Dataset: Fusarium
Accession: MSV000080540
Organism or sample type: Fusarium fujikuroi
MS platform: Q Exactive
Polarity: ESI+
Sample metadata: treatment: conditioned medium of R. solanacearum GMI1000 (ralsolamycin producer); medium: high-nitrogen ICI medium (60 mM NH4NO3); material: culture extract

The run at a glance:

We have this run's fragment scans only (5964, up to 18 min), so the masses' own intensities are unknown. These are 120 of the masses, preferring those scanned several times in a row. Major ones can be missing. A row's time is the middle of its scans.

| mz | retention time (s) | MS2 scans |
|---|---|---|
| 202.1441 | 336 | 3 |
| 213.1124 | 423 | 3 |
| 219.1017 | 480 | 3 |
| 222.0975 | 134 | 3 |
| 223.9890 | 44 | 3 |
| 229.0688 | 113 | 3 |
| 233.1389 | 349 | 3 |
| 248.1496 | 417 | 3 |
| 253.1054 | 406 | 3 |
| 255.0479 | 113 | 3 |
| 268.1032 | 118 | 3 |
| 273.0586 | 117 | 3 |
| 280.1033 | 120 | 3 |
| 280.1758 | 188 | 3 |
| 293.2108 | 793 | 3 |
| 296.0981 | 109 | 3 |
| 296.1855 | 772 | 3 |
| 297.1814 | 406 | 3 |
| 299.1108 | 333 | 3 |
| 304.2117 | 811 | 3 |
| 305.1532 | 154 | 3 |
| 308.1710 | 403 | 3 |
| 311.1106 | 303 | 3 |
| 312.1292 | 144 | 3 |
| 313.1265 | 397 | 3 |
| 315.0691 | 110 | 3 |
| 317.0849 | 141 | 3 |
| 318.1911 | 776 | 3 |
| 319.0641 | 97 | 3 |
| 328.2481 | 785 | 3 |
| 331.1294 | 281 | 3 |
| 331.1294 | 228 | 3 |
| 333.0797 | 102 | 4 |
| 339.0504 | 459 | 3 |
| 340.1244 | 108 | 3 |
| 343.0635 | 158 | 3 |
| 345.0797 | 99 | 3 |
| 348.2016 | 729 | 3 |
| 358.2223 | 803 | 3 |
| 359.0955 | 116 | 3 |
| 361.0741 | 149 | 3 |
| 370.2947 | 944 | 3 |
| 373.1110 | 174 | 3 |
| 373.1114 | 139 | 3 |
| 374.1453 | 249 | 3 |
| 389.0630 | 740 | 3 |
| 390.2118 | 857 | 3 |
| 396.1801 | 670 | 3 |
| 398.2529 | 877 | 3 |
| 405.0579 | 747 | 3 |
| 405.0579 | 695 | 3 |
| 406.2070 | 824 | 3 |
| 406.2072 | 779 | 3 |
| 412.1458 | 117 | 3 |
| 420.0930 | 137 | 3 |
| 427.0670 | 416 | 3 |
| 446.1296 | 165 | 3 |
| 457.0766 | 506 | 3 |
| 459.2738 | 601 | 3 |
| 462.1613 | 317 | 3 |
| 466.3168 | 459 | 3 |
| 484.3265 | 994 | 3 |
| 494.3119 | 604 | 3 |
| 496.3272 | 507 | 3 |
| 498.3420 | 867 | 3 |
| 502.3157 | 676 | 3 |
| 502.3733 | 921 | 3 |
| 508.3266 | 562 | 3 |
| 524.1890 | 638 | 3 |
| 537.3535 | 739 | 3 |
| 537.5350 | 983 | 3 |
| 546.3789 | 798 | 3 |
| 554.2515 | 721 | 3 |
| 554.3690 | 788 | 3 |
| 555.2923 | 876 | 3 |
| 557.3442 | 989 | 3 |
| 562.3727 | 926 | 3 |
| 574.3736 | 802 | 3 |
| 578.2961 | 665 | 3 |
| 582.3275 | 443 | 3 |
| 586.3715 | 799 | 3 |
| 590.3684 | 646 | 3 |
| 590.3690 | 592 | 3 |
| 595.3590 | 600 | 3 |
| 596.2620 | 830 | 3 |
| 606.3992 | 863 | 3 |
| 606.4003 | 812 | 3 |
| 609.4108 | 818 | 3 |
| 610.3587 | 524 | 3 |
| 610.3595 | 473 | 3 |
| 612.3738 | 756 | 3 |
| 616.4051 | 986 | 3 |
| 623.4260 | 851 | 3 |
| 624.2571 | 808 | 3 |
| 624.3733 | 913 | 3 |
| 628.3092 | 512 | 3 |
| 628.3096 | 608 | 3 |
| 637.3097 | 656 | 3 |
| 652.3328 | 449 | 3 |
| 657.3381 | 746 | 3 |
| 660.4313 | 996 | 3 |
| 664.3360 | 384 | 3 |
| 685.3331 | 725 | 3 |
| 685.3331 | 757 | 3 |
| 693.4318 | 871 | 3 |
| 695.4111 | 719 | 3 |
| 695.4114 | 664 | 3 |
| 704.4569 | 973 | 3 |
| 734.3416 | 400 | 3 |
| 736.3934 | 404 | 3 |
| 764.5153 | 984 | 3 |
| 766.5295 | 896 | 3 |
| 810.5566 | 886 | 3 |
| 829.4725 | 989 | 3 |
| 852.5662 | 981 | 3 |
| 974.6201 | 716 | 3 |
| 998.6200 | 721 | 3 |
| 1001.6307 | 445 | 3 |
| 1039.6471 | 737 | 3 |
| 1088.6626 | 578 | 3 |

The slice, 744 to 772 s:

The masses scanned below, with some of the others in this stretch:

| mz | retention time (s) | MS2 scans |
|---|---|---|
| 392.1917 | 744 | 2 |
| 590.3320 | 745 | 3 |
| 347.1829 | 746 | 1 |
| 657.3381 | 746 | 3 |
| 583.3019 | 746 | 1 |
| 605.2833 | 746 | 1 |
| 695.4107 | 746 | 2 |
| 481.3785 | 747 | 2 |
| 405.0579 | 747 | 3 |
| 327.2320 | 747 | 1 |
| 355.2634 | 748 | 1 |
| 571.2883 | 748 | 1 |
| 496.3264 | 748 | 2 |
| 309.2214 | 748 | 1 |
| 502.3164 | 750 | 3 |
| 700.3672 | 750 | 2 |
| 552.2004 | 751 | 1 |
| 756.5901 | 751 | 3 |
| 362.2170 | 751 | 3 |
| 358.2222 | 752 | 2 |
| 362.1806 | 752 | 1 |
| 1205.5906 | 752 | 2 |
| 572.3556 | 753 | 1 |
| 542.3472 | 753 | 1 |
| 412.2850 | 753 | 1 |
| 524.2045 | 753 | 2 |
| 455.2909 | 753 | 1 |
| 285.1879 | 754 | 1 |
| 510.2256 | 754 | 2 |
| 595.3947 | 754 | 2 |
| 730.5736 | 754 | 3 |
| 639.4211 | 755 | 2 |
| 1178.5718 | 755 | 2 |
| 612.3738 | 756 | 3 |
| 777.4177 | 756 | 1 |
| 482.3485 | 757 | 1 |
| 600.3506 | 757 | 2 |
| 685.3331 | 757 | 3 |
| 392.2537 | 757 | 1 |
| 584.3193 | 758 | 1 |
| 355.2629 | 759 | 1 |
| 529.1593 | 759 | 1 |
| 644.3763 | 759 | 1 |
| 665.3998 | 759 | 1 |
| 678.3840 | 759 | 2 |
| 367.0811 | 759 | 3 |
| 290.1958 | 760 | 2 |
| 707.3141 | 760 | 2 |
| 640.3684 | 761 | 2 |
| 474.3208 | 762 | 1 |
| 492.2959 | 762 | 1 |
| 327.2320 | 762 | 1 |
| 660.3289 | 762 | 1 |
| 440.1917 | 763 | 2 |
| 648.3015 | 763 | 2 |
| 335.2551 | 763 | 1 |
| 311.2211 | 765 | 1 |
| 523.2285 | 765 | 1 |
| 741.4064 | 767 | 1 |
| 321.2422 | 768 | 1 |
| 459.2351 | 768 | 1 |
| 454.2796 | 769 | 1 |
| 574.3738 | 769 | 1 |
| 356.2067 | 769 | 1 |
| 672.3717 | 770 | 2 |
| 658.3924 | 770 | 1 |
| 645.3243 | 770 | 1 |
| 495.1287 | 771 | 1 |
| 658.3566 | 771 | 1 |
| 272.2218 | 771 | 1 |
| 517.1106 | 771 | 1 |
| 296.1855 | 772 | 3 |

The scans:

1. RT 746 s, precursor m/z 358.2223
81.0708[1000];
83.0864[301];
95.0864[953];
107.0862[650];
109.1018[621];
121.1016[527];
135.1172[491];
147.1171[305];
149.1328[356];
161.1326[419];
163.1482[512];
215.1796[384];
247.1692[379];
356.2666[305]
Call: Composition C18H32NO6+; not identified further.
Fragment ions:
  247.1692: C16H23O2+
  215.1796: C16H23+
  163.1482: C12H19+
  161.1326: C12H17+
  149.1328: C11H17+
  147.1171: C11H15+
  135.1172: C10H15+
  121.1016: C9H13+
  109.1018: C8H13+
  107.0862: C8H11+
  95.0864: C7H11+
  83.0864: C6H11+
  81.0708: C6H9+

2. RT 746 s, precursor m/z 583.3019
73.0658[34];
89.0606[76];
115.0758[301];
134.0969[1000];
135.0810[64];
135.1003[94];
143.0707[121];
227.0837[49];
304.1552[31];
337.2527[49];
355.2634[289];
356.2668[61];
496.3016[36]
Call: Fragments with one fitting formula: 135.0810 C9H11O+, 134.0969 C9H12N+, 115.0758 C6H11O2+, 89.0606 C4H9O2+. Formula: undetermined. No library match.

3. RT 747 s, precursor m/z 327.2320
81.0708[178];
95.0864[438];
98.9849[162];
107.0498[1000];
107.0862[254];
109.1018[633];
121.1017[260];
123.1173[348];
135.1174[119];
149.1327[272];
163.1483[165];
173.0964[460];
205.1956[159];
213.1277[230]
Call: Composition C22H31O2+; not identified further.
Fragment ions:
  213.1277: C15H17O+
  205.1956: C15H25+
  173.0964: C12H13O+
  163.1483: C12H19+
  149.1327: C11H17+
  135.1174: C10H15+
  123.1173: C9H15+
  121.1017: C9H13+
  109.1018: C8H13+
  107.0862: C8H11+
  107.0498: C7H7O+
  95.0864: C7H11+
  81.0708: C6H9+

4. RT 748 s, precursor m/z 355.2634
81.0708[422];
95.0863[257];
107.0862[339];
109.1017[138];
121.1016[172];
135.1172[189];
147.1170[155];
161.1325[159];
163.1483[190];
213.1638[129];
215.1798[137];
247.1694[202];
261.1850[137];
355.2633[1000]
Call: Composition C24H35O2+; not identified further. Likely class: Steroids and steroid derivatives.
Fragment ions:
  355.2633: C24H35O2+ precursor
  261.1850: C17H25O2+ loss of C7H10
  247.1694: C16H23O2+
  215.1798: C16H23+
  213.1638: C16H21+
  163.1483: C12H19+
  161.1325: C12H17+
  147.1170: C11H15+
  135.1172: C10H15+
  121.1016: C9H13+
  109.1017: C8H13+
  107.0862: C8H11+
  95.0863: C7H11+
  81.0708: C6H9+

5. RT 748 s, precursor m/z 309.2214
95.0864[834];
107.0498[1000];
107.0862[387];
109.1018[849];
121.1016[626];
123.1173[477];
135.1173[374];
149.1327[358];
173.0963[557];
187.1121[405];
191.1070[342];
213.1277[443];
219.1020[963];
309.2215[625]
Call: Composition C22H29O+; not identified further.
Fragment ions:
  309.2215: C22H29O+ precursor
  213.1277: C15H17O+ loss of C7H12
  187.1121: C13H15O+
  173.0963: C12H13O+
  149.1327: C11H17+
  135.1173: C10H15+
  123.1173: C9H15+
  121.1016: C9H13+
  109.1018: C8H13+
  107.0862: C8H11+
  107.0498: C7H7O+
  95.0864: C7H11+

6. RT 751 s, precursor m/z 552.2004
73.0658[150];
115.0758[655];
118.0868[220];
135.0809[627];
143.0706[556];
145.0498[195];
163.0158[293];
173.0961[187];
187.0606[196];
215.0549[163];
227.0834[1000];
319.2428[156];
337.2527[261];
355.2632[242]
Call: Fragments with one fitting formula: 135.0809 C9H11O+, 118.0868 C5H12NO2+, 115.0758 C6H11O2+. Formula: undetermined. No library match.

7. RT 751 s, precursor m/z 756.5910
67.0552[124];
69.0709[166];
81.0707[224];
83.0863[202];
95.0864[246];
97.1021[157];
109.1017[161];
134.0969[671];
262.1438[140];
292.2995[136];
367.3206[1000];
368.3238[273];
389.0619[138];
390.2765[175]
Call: Ion C43H83NO7P+, likely [M+H]+ of C43H82NO7P; structure open. Likely class: Glycerophospholipids.
Fragment ions:
  390.2765: C20H41NO4P+
  367.3206: C23H43O3+
  262.1438: C15H20NO3+
  134.0969: C9H12N+
  109.1017: C8H13+
  97.1021: C7H13+
  95.0864: C7H11+
  83.0863: C6H11+
  81.0707: C6H9+
  69.0709: C5H9+
  67.0552: C5H7+

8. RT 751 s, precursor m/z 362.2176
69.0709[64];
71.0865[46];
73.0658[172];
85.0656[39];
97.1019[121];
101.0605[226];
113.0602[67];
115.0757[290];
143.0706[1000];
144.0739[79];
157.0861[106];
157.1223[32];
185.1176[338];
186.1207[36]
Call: Ion C17H32NO7+, likely [M+NH4]+ of C17H28O7; structure open.
Fragment ions:
  185.1176: C10H17O3+
  157.0861: C8H13O3+
  115.0757: C6H11O2+
  113.0602: C6H9O2+
  101.0605: C5H9O2+
  97.1019: C7H13+
  73.0658: C4H9O+
  71.0865: C5H11+
  69.0709: C5H9+

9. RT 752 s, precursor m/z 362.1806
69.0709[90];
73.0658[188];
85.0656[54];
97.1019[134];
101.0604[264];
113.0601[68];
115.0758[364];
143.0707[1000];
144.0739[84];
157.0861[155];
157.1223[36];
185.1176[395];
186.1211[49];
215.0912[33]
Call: Ion C16H28NO8+, likely [M+NH4]+ of C16H24O8; structure open.
Fragment ions:
  185.1176: C10H17O3+
  157.0861: C8H13O3+
  115.0758: C6H11O2+
  113.0601: C6H9O2+
  101.0604: C5H9O2+
  97.1019: C7H13+
  85.0656: C5H9O+
  73.0658: C4H9O+
  69.0709: C5H9+

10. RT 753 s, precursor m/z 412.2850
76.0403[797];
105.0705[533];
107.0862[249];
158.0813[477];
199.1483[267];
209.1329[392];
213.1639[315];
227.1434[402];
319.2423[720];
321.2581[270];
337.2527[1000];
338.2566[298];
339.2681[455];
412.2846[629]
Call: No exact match. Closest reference: glycodeoxycholic acid, CC(CCC(=O)NCC(=O)O)C1CCC2C3CCC4CC(O)CCC4(C)C3CC(O)C12C ([M+H-2H2O]+ 414.3003), shifted by -2.0157 (-H2). That gives C26H38NO3+. The link is tentative.
Fragment ions:
  412.2846: C26H38NO3+ precursor
  339.2681: C24H35O+ loss of C2H3NO2
  337.2527: C24H33O+ loss of C2H5NO2
  321.2581: C24H33+ loss of C2H5NO3
  319.2423: C24H31+ loss of C2H7NO3
  227.1434: C16H19O+
  213.1639: C16H21+
  209.1329: C16H17+
  199.1483: C15H19+
  158.0813: C7H12NO3+
  107.0862: C8H11+
  105.0705: C8H9+
  76.0403: C2H6NO2+

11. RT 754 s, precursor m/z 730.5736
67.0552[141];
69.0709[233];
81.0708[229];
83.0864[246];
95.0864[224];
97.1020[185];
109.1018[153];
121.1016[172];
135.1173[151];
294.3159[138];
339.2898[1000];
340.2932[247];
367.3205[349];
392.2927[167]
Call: Composition C41H81NO7P+; not identified further. Likely class: Glycerophospholipids.
Fragment ions:
  392.2927: C20H43NO4P+
  367.3205: C23H43O3+
  339.2898: C21H39O3+
  294.3159: C20H40N+
  135.1173: C10H15+
  121.1016: C9H13+
  109.1018: C8H13+
  97.1020: C7H13+
  95.0864: C7H11+
  83.0864: C6H11+
  81.0708: C6H9+
  69.0709: C5H9+
  67.0552: C5H7+

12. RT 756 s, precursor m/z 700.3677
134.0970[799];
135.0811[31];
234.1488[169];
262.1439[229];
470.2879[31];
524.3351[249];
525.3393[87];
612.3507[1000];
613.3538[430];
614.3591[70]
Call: Tentative composition C36H55NNaO11+.
Fragment ions:
  524.3351: C30H47NNaO5+
  262.1439: C15H20NO3+
  234.1488: C14H20NO2+
  134.0970: C9H12N+

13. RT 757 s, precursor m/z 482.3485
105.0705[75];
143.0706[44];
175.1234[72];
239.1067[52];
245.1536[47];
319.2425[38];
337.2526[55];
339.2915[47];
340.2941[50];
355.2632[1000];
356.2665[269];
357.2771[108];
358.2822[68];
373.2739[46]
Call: Ion C27H48NO6+, likely [M+NH4]+ of C27H44O6; structure open. Likely class: Steroids and steroid derivatives.
Structure candidates for C27H44O6 [M+NH4]+, most likely first:
  15% CCC(=O)OC1CCC2(C)C(C1)CC(O)C1C2CC(O)C2(C)C(C(C)CCC(=O)O)CCC12 (in silico)
  4% CC(CCC(=O)O)C1CCC2C3C(O)CC4CC(OCC5CO5)CCC4(C)C3CC(O)C12C
  81% other
Fragment ions:
  373.2739: C24H37O3+
  355.2632: C24H35O2+
  339.2915: C21H39O3+
  337.2526: C24H33O+
  245.1536: C16H21O2+
  239.1067: C16H15O2+
  105.0705: C8H9+

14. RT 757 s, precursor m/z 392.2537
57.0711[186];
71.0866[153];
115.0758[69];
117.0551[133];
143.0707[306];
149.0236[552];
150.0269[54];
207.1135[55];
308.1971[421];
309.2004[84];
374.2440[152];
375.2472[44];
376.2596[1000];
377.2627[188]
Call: Formula only (level 4): C21H33N3O4, [M+H]+.
Fragment ions:
  374.2440: C21H32N3O3+ loss of H2O
  308.1971: C16H26N3O3+ loss of C5H8O
  207.1135: C11H15N2O2+
  149.0236: C8H5O3+
  117.0551: C5H9O3+
  115.0758: C6H11O2+
  71.0866: C5H11+
  57.0711: C4H9+

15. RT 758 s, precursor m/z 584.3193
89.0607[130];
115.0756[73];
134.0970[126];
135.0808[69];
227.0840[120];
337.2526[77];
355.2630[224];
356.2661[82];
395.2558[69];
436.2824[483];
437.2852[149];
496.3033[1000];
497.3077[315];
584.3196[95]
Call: Fragments with one fitting formula: 135.0808 C9H11O+, 134.0970 C9H12N+, 115.0756 C6H11O2+, 89.0607 C4H9O2+. Formula: undetermined. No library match.

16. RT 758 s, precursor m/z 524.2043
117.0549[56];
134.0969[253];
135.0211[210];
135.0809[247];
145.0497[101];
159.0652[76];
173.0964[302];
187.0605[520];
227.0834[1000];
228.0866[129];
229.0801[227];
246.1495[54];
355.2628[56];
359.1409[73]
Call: Fragments with one fitting formula: 135.0809 C9H11O+, 134.0969 C9H12N+, 117.0549 C5H9O3+. Candidate ion formulas, none certain: C25H35NO9P+ 0.22. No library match.

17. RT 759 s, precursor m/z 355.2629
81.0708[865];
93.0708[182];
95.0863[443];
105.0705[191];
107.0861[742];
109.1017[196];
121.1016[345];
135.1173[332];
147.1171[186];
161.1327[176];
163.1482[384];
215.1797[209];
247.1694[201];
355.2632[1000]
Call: Composition C24H35O2+; not identified further. Likely class: Steroids and steroid derivatives.
Fragment ions:
  355.2632: C24H35O2+ precursor
  247.1694: C16H23O2+
  215.1797: C16H23+
  163.1482: C12H19+
  161.1327: C12H17+
  147.1171: C11H15+
  135.1173: C10H15+
  121.1016: C9H13+
  109.1017: C8H13+
  107.0861: C8H11+
  105.0705: C8H9+
  95.0863: C7H11+
  93.0708: C7H9+
  81.0708: C6H9+

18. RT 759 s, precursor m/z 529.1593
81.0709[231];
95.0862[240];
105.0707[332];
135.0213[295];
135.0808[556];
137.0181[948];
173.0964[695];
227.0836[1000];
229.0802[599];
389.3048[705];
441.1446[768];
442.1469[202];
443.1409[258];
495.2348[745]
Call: Fragments with one fitting formula: 135.0808 C9H11O+, 105.0707 C8H9+, 95.0862 C7H11+. Formula: undetermined. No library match.

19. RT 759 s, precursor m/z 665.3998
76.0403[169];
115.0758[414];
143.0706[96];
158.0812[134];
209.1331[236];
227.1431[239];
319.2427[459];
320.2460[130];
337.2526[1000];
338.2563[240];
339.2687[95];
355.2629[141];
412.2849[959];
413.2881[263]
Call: Fragments with one fitting formula: 115.0758 C6H11O2+. Candidate ion formulas, none certain: C35H57N2O10+ 0.26. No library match.

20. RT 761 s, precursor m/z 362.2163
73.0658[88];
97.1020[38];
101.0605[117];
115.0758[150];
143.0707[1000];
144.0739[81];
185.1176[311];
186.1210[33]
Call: Ion C17H32NO7+, likely [M+NH4]+ of C17H28O7; structure open.
Fragment ions:
  185.1176: C10H17O3+
  115.0758: C6H11O2+
  101.0605: C5H9O2+
  73.0658: C4H9O+

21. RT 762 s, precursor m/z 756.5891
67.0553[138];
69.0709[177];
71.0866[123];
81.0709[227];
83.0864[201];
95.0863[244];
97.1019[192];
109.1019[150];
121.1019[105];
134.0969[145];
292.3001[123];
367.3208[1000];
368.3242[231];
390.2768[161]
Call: Ion C43H83NO7P+, likely [M+H]+ of C43H82NO7P; structure open. Likely class: Glycerophospholipids.
Fragment ions:
  390.2768: C20H41NO4P+
  367.3208: C23H43O3+
  292.3001: C20H38N+
  134.0969: C9H12N+
  121.1019: C9H13+
  109.1019: C8H13+
  97.1019: C7H13+
  95.0863: C7H11+
  83.0864: C6H11+
  81.0709: C6H9+
  71.0866: C5H11+
  69.0709: C5H9+
  67.0553: C5H7+

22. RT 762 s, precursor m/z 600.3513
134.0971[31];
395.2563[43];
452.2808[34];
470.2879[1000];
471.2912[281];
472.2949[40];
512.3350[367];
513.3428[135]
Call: Ion C32H51NNaO8+, likely [M+Na]+ of C32H51NO8; structure open. Another ion of the same compound would help confirm this.
Fragment ions:
  512.3350: C29H47NNaO5+ loss of C3H4O3
  470.2879: C26H41NNaO5+
  395.2563: C24H36NaO3+

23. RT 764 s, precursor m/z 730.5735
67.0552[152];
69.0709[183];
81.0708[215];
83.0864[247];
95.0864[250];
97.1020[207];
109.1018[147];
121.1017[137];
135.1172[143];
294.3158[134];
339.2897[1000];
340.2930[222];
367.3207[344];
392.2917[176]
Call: Composition C41H81NO7P+; not identified further. Likely class: Glycerophospholipids.
Fragment ions:
  392.2917: C24H40O4+•
  367.3207: C23H43O3+
  339.2897: C21H39O3+
  294.3158: C20H40N+
  135.1172: C10H15+
  121.1017: C9H13+
  109.1018: C8H13+
  97.1020: C7H13+
  95.0864: C7H11+
  83.0864: C6H11+
  81.0708: C6H9+
  69.0709: C5H9+
  67.0552: C5H7+

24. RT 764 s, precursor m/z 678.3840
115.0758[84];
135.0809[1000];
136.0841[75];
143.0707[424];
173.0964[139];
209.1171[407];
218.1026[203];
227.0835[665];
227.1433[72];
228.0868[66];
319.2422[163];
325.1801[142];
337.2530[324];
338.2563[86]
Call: Tentative composition C36H56NO11+. A better scan would help confirm this.
Fragment ions:
  337.2530: C24H33O+
  325.1801: C21H25O3+
  319.2422: C24H31+
  227.1433: C16H19O+
  218.1026: C9H16NO5+
  209.1171: C12H17O3+
  173.0964: C12H13O+
  135.0809: C9H11O+
  115.0758: C6H11O2+

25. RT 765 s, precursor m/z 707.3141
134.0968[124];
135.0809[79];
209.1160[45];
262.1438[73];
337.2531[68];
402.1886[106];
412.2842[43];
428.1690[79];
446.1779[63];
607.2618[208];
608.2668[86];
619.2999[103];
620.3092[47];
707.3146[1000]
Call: Fragments with one fitting formula: 135.0809 C9H11O+, 134.0968 C9H12N+. Formula: undetermined. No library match.

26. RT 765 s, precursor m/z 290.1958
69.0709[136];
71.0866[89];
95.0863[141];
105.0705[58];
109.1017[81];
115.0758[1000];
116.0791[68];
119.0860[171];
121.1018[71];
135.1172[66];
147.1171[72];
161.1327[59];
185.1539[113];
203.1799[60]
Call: Ion C14H28NO5+, likely [M+NH4]+ of C14H24O5; structure open.
Fragment ions:
  185.1539: C11H21O2+
  161.1327: C12H17+
  147.1171: C11H15+
  135.1172: C10H15+
  121.1018: C9H13+
  119.0860: C9H11+
  115.0758: C6H11O2+
  109.1017: C8H13+
  105.0705: C8H9+
  95.0863: C7H11+
  71.0866: C5H11+
  69.0709: C5H9+

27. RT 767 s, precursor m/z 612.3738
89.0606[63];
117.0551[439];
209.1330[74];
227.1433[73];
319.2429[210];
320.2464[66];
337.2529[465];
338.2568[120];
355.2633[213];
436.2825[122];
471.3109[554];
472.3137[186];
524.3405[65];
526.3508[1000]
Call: Fragments with one fitting formula: 117.0551 C5H9O3+, 89.0606 C4H9O2+. Formula: undetermined. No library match.

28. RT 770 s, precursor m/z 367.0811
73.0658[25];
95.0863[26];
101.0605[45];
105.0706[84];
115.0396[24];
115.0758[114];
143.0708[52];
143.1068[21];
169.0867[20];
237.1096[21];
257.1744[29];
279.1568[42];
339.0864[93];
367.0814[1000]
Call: Candidate ion formulas, none certain: C20H15O7+ 0.69. Under C20H15O7+: assigned ions: 339.0864 C19H15O6+, 115.0396 C5H7O3+, 105.0706 C8H9+. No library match.

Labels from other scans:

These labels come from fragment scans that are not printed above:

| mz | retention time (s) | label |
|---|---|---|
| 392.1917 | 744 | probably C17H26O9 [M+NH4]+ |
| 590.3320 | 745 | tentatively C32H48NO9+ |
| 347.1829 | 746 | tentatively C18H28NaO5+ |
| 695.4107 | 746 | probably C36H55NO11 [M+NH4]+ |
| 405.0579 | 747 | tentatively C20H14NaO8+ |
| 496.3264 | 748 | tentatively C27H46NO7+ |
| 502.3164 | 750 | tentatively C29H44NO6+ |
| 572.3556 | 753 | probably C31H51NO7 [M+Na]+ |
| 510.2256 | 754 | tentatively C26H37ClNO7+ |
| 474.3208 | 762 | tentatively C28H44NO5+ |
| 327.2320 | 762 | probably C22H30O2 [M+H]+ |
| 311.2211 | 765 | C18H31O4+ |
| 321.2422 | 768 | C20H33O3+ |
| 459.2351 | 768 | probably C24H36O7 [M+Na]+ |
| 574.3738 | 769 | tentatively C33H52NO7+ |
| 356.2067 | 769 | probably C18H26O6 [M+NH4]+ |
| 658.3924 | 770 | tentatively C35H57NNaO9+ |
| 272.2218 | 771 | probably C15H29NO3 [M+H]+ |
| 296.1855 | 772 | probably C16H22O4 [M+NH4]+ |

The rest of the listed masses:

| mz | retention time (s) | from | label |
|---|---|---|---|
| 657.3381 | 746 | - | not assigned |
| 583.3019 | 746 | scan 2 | not assigned |
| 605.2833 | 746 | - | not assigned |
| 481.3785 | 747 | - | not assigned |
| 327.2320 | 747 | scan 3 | C22H31O2+ |
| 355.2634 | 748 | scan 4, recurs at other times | C24H35O2+ (perhaps background, or a peak's tail) |
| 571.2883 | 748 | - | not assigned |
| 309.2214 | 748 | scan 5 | C22H29O+ |
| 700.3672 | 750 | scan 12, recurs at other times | tentatively C36H55NNaO11+ (perhaps background, or a peak's tail) |
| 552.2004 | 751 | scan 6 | not assigned |
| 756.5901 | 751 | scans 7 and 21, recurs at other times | probably C43H82NO7P [M+H]+ (perhaps background, or a peak's tail) |
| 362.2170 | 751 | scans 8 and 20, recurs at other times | probably C17H28O7 [M+NH4]+ (perhaps background, or a peak's tail) |
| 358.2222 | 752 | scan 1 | C18H32NO6+ |
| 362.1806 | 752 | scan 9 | probably C16H24O8 [M+NH4]+ |
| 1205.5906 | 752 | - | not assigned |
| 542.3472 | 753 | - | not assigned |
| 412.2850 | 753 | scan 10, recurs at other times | C26H38NO3+ (perhaps background, or a peak's tail) |
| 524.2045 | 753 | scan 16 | not assigned |
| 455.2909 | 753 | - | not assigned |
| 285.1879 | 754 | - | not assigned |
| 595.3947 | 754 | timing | probably [M+NH4]+ of the molecule that gives 600.3506 (C32H51NO8) |
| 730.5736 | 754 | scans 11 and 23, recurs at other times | C41H81NO7P+ (perhaps background, or a peak's tail) |
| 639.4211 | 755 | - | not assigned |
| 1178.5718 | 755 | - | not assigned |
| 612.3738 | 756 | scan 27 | not assigned |
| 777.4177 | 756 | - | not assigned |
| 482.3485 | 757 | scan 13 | probably C27H44O6 [M+NH4]+ |
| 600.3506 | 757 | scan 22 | probably C32H51NO8 [M+Na]+ |
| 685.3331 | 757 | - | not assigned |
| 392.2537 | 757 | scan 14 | probably C21H33N3O4 [M+H]+ |
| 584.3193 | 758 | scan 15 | not assigned |
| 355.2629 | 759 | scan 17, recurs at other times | C24H35O2+ (perhaps background, or a peak's tail) |
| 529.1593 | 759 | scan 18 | not assigned |
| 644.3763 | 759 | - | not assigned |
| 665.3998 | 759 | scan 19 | not assigned |
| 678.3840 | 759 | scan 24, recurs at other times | tentatively C36H56NO11+ (perhaps background, or a peak's tail) |
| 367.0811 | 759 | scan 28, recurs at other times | not assigned (perhaps background, or a peak's tail) |
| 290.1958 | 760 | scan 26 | probably C14H24O5 [M+NH4]+ |
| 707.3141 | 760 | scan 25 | not assigned |
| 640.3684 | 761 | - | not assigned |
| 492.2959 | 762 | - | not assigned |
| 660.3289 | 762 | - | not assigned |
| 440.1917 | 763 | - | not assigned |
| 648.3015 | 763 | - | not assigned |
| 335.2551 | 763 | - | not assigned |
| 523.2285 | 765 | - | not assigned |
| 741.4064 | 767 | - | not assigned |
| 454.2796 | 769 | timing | probably [M+NH4]+ of the molecule that gives 459.2351 (C24H36O7) |
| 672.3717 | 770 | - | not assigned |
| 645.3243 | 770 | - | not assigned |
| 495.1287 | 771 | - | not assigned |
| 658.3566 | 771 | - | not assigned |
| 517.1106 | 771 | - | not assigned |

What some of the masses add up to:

- At 757 s, 2 masses probably come from one molecule, C32H51NO8: 600.3506 [M+Na]+ and 595.3947 [M+NH4]+.
- At 768 s, 2 masses probably come from one molecule, C24H36O7: 459.2351 [M+Na]+ and 454.2796 [M+NH4]+.